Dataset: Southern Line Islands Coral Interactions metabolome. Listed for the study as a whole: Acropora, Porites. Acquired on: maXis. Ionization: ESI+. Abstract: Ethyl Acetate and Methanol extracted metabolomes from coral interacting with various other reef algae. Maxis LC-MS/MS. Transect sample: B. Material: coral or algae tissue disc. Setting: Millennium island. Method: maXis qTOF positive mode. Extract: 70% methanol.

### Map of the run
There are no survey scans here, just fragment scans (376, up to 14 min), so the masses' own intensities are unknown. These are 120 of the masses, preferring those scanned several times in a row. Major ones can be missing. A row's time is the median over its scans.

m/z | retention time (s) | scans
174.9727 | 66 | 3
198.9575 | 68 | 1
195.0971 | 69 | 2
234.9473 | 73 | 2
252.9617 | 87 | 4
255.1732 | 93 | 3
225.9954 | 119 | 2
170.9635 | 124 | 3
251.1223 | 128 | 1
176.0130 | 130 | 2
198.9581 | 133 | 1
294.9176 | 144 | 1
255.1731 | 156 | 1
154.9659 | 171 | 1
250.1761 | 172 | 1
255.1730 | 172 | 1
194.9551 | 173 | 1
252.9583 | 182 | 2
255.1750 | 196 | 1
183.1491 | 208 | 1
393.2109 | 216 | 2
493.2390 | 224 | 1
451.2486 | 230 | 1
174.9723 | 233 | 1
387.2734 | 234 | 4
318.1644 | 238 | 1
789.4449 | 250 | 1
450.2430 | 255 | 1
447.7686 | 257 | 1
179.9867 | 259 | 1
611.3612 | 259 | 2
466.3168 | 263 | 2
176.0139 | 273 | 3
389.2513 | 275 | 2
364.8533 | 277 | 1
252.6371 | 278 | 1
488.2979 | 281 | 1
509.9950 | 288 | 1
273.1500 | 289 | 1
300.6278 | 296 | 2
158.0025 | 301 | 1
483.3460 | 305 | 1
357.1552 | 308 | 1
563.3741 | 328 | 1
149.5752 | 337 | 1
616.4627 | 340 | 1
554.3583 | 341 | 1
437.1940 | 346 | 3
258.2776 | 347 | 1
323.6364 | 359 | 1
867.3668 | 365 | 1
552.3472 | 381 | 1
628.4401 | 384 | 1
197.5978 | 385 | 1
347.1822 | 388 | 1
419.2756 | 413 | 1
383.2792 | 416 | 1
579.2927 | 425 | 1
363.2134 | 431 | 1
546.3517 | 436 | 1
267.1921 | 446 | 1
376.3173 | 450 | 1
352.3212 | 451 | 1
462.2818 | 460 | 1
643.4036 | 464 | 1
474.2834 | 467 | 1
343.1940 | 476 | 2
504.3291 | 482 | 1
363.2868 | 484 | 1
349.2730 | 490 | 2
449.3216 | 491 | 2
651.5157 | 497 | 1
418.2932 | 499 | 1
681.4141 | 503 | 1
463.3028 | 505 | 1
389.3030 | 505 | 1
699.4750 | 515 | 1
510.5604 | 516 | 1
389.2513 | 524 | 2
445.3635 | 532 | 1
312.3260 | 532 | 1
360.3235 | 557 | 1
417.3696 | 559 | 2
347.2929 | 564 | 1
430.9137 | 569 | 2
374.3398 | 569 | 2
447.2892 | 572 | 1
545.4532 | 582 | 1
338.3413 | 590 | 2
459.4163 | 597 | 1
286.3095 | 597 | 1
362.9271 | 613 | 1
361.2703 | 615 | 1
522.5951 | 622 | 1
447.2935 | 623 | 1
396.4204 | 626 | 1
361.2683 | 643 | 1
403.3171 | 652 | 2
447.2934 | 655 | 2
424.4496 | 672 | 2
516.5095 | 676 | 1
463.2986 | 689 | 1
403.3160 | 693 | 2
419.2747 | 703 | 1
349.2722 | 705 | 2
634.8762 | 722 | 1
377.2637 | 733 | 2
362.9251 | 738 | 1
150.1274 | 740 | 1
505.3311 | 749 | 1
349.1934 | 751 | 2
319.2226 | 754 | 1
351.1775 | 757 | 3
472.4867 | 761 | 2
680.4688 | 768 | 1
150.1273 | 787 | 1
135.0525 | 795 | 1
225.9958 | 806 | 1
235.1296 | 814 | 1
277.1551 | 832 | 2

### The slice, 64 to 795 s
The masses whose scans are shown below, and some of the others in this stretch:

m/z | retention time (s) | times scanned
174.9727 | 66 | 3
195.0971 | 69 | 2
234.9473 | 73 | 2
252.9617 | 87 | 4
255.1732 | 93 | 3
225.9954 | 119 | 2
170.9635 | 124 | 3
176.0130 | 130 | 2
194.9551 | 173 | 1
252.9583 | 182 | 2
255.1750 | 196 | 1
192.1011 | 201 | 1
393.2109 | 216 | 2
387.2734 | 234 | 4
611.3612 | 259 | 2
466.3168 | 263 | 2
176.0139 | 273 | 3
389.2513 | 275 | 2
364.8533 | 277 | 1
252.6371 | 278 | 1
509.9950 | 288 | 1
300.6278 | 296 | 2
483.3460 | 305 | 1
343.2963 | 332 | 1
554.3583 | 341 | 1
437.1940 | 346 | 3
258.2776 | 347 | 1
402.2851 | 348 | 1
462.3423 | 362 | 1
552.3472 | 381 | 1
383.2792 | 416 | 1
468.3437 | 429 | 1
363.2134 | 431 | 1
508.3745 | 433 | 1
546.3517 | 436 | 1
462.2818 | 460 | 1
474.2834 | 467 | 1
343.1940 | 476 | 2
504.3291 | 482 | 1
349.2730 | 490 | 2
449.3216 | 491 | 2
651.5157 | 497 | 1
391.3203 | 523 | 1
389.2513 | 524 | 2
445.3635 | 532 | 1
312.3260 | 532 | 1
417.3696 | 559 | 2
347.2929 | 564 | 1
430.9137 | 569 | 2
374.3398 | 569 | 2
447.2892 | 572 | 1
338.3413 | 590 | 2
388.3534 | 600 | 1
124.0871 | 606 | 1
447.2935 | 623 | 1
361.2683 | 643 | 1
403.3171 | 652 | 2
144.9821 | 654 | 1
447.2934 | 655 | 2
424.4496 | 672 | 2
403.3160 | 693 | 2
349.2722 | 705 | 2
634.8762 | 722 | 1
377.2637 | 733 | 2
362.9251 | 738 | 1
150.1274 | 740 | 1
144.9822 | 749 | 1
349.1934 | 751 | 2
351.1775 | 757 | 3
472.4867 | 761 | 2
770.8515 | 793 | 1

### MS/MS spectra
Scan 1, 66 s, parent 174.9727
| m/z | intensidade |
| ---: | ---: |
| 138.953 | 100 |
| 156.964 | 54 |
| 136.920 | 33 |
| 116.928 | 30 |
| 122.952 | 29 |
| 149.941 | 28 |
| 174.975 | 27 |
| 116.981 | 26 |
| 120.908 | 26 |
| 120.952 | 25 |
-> Best ion formula, uncertain: C2H7O5S2+. Much of the strong signal is not assigned to this ion.

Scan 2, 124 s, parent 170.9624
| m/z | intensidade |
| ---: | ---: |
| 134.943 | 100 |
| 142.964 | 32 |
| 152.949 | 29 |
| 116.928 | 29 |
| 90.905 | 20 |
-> Reads as inorganic or metal-containing ion. A better scan would help confirm this.

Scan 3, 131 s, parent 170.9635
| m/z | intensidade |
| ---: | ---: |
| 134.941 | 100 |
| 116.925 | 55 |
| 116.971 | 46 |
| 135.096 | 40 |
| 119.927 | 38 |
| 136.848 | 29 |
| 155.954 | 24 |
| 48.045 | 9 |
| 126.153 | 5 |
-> Reads as inorganic or metal-containing ion. A better scan would help confirm this.

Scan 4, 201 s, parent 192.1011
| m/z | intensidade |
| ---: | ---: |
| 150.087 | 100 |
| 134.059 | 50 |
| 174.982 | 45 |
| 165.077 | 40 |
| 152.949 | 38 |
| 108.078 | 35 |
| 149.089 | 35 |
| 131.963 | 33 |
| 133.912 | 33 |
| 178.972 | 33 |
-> Best ion formula, uncertain: C11H14NO2+. A better scan would help confirm this. Much of the strong signal is not assigned to this ion.

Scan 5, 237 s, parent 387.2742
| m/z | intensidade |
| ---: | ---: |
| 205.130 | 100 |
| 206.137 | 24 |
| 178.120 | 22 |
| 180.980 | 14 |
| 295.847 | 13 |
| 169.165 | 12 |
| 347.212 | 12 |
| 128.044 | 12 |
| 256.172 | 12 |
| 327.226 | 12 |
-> Best ion formula, uncertain: C20H36N4NaO2+. A better scan would help confirm this.
Fragment ions:
178.120: C9H17NNaO+
205.130: C10H18N2NaO+
256.172: C17H22NO+

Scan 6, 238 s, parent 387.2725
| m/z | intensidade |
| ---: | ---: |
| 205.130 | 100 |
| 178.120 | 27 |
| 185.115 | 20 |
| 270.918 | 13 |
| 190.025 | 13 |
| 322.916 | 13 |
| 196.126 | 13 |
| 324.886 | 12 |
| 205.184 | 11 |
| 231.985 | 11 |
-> Best ion formula, uncertain: C20H36N4NaO2+. A better scan would help confirm this.
Fragment ions:
178.120: C9H17NNaO+
205.130: C10H18N2NaO+

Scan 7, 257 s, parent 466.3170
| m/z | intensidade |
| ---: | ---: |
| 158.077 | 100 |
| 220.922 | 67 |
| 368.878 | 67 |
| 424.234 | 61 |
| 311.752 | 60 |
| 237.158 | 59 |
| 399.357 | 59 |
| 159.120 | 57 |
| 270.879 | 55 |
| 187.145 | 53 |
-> Best ion formula, uncertain: C26H44NO6+. A better scan would help confirm this. Much of the strong signal is not assigned to this ion.

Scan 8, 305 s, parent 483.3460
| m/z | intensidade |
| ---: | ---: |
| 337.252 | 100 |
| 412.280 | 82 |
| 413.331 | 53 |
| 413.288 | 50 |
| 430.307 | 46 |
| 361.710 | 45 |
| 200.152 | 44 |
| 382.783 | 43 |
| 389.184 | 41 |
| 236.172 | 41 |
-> [M+NH4]+ of C26H43NO6; a weak lead is glycocholic acid, CC(CCC(=O)NCC(=O)O)C1CCC2C3C(O)CC4CC(O)CCC4(C)C3CC(O)C12C or something close to it. A better scan would help confirm this.
Fragment ions:
413.288: C23H41O6+ (C3H6N2 lost)
413.331: C24H45O5+ (C2H2N2O lost)

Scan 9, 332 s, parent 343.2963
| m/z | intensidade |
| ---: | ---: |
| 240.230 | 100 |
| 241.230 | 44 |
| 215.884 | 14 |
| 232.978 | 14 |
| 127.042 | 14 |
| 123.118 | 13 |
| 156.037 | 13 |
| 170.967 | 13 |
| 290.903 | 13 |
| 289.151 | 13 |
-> Best ion formula, uncertain: C19H39N2O3+. Much of the strong signal is not assigned to this ion.

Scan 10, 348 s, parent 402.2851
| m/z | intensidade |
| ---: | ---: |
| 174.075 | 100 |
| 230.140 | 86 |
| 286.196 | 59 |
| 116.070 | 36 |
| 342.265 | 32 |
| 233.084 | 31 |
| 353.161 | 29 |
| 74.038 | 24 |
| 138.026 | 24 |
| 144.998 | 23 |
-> Best ion formula, uncertain: C21H40NO6+. Much of the strong signal is not assigned to this ion.

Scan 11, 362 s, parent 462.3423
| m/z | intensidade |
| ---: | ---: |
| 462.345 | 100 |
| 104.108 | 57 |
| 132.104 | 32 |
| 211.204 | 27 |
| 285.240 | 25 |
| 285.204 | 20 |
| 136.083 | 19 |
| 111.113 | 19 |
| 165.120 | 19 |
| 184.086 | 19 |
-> Best ion formula, uncertain: C24H48NO7+. Much of the strong signal is not assigned to this ion.

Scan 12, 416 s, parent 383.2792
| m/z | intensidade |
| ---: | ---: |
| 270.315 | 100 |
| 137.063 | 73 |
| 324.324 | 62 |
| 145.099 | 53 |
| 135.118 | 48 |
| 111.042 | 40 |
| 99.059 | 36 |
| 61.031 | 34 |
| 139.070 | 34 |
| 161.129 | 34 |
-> Best ion formula, uncertain: C22H39O5+. Much of the strong signal is not assigned to this ion.

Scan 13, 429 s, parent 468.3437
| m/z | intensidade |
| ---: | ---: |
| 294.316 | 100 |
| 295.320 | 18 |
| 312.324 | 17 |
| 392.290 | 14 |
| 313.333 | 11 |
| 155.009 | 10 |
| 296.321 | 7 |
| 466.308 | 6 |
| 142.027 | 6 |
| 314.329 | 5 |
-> Likely the lipid LPE O-18:0 (C23H50NO6P, [M+H]+).
Fragment ions:
155.009: C3H8O5P+
294.316: C20H40N+
312.324: C20H42NO+
392.290: C20H43NO4P+ (C3H8O2 lost)

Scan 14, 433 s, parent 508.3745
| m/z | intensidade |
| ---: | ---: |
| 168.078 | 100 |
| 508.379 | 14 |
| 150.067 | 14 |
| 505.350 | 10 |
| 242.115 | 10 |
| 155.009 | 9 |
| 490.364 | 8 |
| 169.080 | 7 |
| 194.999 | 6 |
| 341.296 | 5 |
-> Best ion formula, uncertain: C26H55NO6P+.
Fragment ions:
155.009: C3H8O5P+
168.078: C5H15NO3P+
490.364: C26H53NO5P+ (H2O lost)
508.379: precursor
Ranked candidates for C26H54NO6P [M+H]+:
CCCCCCCCCCCCCCCCOCC(COP(=O)([O-])CC[N+](C)(C)C)OC(C)=O (0.31)
CCCCCCCCCCCCCCCOCC(COP(=O)(O)CCCN(C)C)OC(=O)CC (0.06)
other (0.63)

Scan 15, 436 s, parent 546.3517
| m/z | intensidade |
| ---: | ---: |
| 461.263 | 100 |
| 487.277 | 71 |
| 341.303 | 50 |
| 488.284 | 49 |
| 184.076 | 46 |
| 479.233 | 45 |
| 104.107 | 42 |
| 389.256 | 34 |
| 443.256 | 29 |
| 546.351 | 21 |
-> A weak lead: LPC 18:0 or its isomer PC O-18:0, C26H54NO7P, [M+Na]+.
Fragment ions:
104.107: C5H14NO+
184.076: C12H10NO+
341.303: C21H41O3+
443.256: C21H41NaO6P+
461.263: C21H43NaO7P+ (C5H11N lost)
487.277: C23H45NaO7P+ (C3H9N lost)
546.351: precursor

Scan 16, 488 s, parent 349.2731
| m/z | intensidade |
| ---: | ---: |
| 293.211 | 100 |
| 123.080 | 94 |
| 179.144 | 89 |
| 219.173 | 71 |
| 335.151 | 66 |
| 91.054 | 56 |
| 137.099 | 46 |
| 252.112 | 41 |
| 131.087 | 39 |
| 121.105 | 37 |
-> Best ion formula, uncertain: C22H37O3+. Much of the strong signal is not assigned to this ion.

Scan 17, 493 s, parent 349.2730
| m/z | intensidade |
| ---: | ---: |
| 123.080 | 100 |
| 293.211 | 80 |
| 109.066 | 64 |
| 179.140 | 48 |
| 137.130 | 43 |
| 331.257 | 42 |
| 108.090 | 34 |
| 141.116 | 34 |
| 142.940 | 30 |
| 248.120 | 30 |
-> Best ion formula, uncertain: C22H37O3+. Much of the strong signal is not assigned to this ion.

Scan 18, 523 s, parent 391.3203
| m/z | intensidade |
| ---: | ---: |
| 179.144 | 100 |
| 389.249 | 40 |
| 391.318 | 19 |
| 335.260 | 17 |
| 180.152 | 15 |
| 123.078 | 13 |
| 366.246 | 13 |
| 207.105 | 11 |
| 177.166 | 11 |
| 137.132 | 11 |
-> Best ion formula, uncertain: C25H43O3+.
Fragment ions:
137.132: C10H17+
179.144: C12H19O+
335.260: C21H35O3+ (C4H8 lost)
391.318: precursor
Ranked candidates for C25H42O3 [M+H]+:
CCCCCCCCCCCCCCCc1cc(O)c(CC=C(C)C)c(=O)o1 (0.38)
other (0.62)

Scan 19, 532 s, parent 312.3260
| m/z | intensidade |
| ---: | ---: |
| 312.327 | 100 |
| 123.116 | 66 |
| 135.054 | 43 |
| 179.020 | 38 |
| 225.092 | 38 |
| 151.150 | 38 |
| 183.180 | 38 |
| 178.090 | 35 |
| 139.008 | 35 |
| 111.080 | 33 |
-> Best ion formula, uncertain: C20H42NO+. Much of the strong signal is not assigned to this ion.

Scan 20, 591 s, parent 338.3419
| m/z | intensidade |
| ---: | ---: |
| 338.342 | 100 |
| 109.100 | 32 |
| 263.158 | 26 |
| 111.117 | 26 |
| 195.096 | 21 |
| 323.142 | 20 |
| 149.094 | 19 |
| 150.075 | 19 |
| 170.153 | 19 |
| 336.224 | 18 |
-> Best ion formula, uncertain: C22H44NO+. Much of the strong signal is not assigned to this ion.

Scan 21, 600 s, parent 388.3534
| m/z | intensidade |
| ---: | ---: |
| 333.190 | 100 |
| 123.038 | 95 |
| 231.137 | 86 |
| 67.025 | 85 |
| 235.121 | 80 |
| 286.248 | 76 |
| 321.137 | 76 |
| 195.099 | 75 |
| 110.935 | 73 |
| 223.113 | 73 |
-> Best ion formula, uncertain: C24H47NNaO+. This ion alone may not settle the call. Much of the strong signal is not assigned to this ion.

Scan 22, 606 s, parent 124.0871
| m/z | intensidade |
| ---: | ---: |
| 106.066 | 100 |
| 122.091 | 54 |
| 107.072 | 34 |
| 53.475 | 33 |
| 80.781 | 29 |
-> Best ion formula, uncertain: C6H10N3+. Much of the strong signal is not assigned to this ion.

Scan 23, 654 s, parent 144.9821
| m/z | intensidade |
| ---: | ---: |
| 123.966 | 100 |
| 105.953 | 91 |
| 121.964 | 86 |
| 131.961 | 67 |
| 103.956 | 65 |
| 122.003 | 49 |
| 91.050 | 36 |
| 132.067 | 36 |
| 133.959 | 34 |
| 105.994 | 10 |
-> Reads as inorganic or metal-containing ion.

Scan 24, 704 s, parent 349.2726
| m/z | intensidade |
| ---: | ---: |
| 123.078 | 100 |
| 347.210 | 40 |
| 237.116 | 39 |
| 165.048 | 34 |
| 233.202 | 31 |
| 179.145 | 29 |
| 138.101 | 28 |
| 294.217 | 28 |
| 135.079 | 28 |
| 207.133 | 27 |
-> Best ion formula, uncertain: C22H37O3+. A better scan would help confirm this. Much of the strong signal is not assigned to this ion.

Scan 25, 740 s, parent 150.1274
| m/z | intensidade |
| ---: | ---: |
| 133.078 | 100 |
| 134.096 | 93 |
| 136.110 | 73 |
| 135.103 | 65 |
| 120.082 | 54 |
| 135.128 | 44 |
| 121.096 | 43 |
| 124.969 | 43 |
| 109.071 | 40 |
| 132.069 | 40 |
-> Best ion formula, uncertain: C10H16N+. Much of the strong signal is not assigned to this ion.

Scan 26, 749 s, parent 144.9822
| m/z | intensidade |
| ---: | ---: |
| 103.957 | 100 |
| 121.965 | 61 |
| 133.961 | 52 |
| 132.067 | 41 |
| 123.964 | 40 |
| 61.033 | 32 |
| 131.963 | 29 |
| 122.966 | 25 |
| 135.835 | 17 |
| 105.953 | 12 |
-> Reads as inorganic or metal-containing ion.

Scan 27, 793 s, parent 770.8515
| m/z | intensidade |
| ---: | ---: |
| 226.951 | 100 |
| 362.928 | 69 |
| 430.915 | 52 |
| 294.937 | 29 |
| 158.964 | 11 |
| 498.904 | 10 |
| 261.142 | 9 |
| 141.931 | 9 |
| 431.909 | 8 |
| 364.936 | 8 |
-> Reads as salt cluster ion. A better scan would help confirm this.

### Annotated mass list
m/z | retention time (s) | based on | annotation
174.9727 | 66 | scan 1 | tentatively C2H7O5S2+ (the spectrum may be mixed)
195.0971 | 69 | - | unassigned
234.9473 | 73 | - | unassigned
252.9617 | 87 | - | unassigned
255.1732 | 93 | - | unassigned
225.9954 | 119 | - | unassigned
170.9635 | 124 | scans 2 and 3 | probably an inorganic or metal-containing ion
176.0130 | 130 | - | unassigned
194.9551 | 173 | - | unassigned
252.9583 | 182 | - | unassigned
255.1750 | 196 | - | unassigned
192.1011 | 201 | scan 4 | tentatively C11H14NO2+ (the spectrum may be mixed)
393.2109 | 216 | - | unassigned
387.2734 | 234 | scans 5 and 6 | tentatively C20H36N4NaO2+
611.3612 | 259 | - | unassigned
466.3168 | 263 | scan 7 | tentatively C26H44NO6+ (the spectrum may be mixed)
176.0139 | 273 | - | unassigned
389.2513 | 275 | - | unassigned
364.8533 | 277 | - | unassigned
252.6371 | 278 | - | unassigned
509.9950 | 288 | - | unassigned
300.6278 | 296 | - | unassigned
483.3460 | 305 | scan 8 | tentatively glycocholic acid or an isomer, C26H43NO6 [M+NH4]+
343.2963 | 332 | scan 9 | tentatively C19H39N2O3+ (the spectrum may be mixed)
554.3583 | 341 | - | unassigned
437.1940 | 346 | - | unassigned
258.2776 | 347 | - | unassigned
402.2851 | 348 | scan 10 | tentatively C21H40NO6+ (the spectrum may be mixed)
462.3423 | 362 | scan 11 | tentatively C24H48NO7+ (the spectrum may be mixed)
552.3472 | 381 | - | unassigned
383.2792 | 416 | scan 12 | tentatively C22H39O5+ (the spectrum may be mixed)
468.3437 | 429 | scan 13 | likely LPE O-18:0, C23H50NO6P [M+H]+
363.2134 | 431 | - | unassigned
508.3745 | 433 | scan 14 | tentatively C26H55NO6P+
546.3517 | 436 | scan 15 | tentatively LPC 18:0 or its isomer PC O-18:0, C26H54NO7P [M+Na]+
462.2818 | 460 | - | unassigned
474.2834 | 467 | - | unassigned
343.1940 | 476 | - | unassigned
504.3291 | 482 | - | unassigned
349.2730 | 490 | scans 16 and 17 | tentatively C22H37O3+ (the spectrum may be mixed)
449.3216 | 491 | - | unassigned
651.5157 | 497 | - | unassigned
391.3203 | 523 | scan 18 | tentatively C25H43O3+
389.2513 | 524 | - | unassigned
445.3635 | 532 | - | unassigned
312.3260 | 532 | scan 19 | tentatively C20H42NO+ (the spectrum may be mixed)
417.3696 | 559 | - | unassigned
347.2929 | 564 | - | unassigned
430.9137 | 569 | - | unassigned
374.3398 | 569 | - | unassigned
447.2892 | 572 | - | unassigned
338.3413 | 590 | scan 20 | tentatively C22H44NO+ (the spectrum may be mixed)
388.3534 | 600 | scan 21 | tentatively C24H47NNaO+ (the spectrum may be mixed)
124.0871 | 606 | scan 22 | tentatively C6H10N3+ (the spectrum may be mixed)
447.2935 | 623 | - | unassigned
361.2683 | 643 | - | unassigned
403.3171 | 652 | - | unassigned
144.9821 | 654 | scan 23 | probably an inorganic or metal-containing ion
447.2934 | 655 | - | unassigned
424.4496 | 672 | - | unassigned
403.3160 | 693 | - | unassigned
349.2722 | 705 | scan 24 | tentatively C22H37O3+ (the spectrum may be mixed)
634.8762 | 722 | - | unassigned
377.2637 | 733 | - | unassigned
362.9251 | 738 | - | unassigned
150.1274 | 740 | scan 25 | tentatively C10H16N+ (the spectrum may be mixed)
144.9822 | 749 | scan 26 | probably an inorganic or metal-containing ion
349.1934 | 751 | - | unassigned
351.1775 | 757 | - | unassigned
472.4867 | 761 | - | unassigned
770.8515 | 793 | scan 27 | probably a salt cluster ion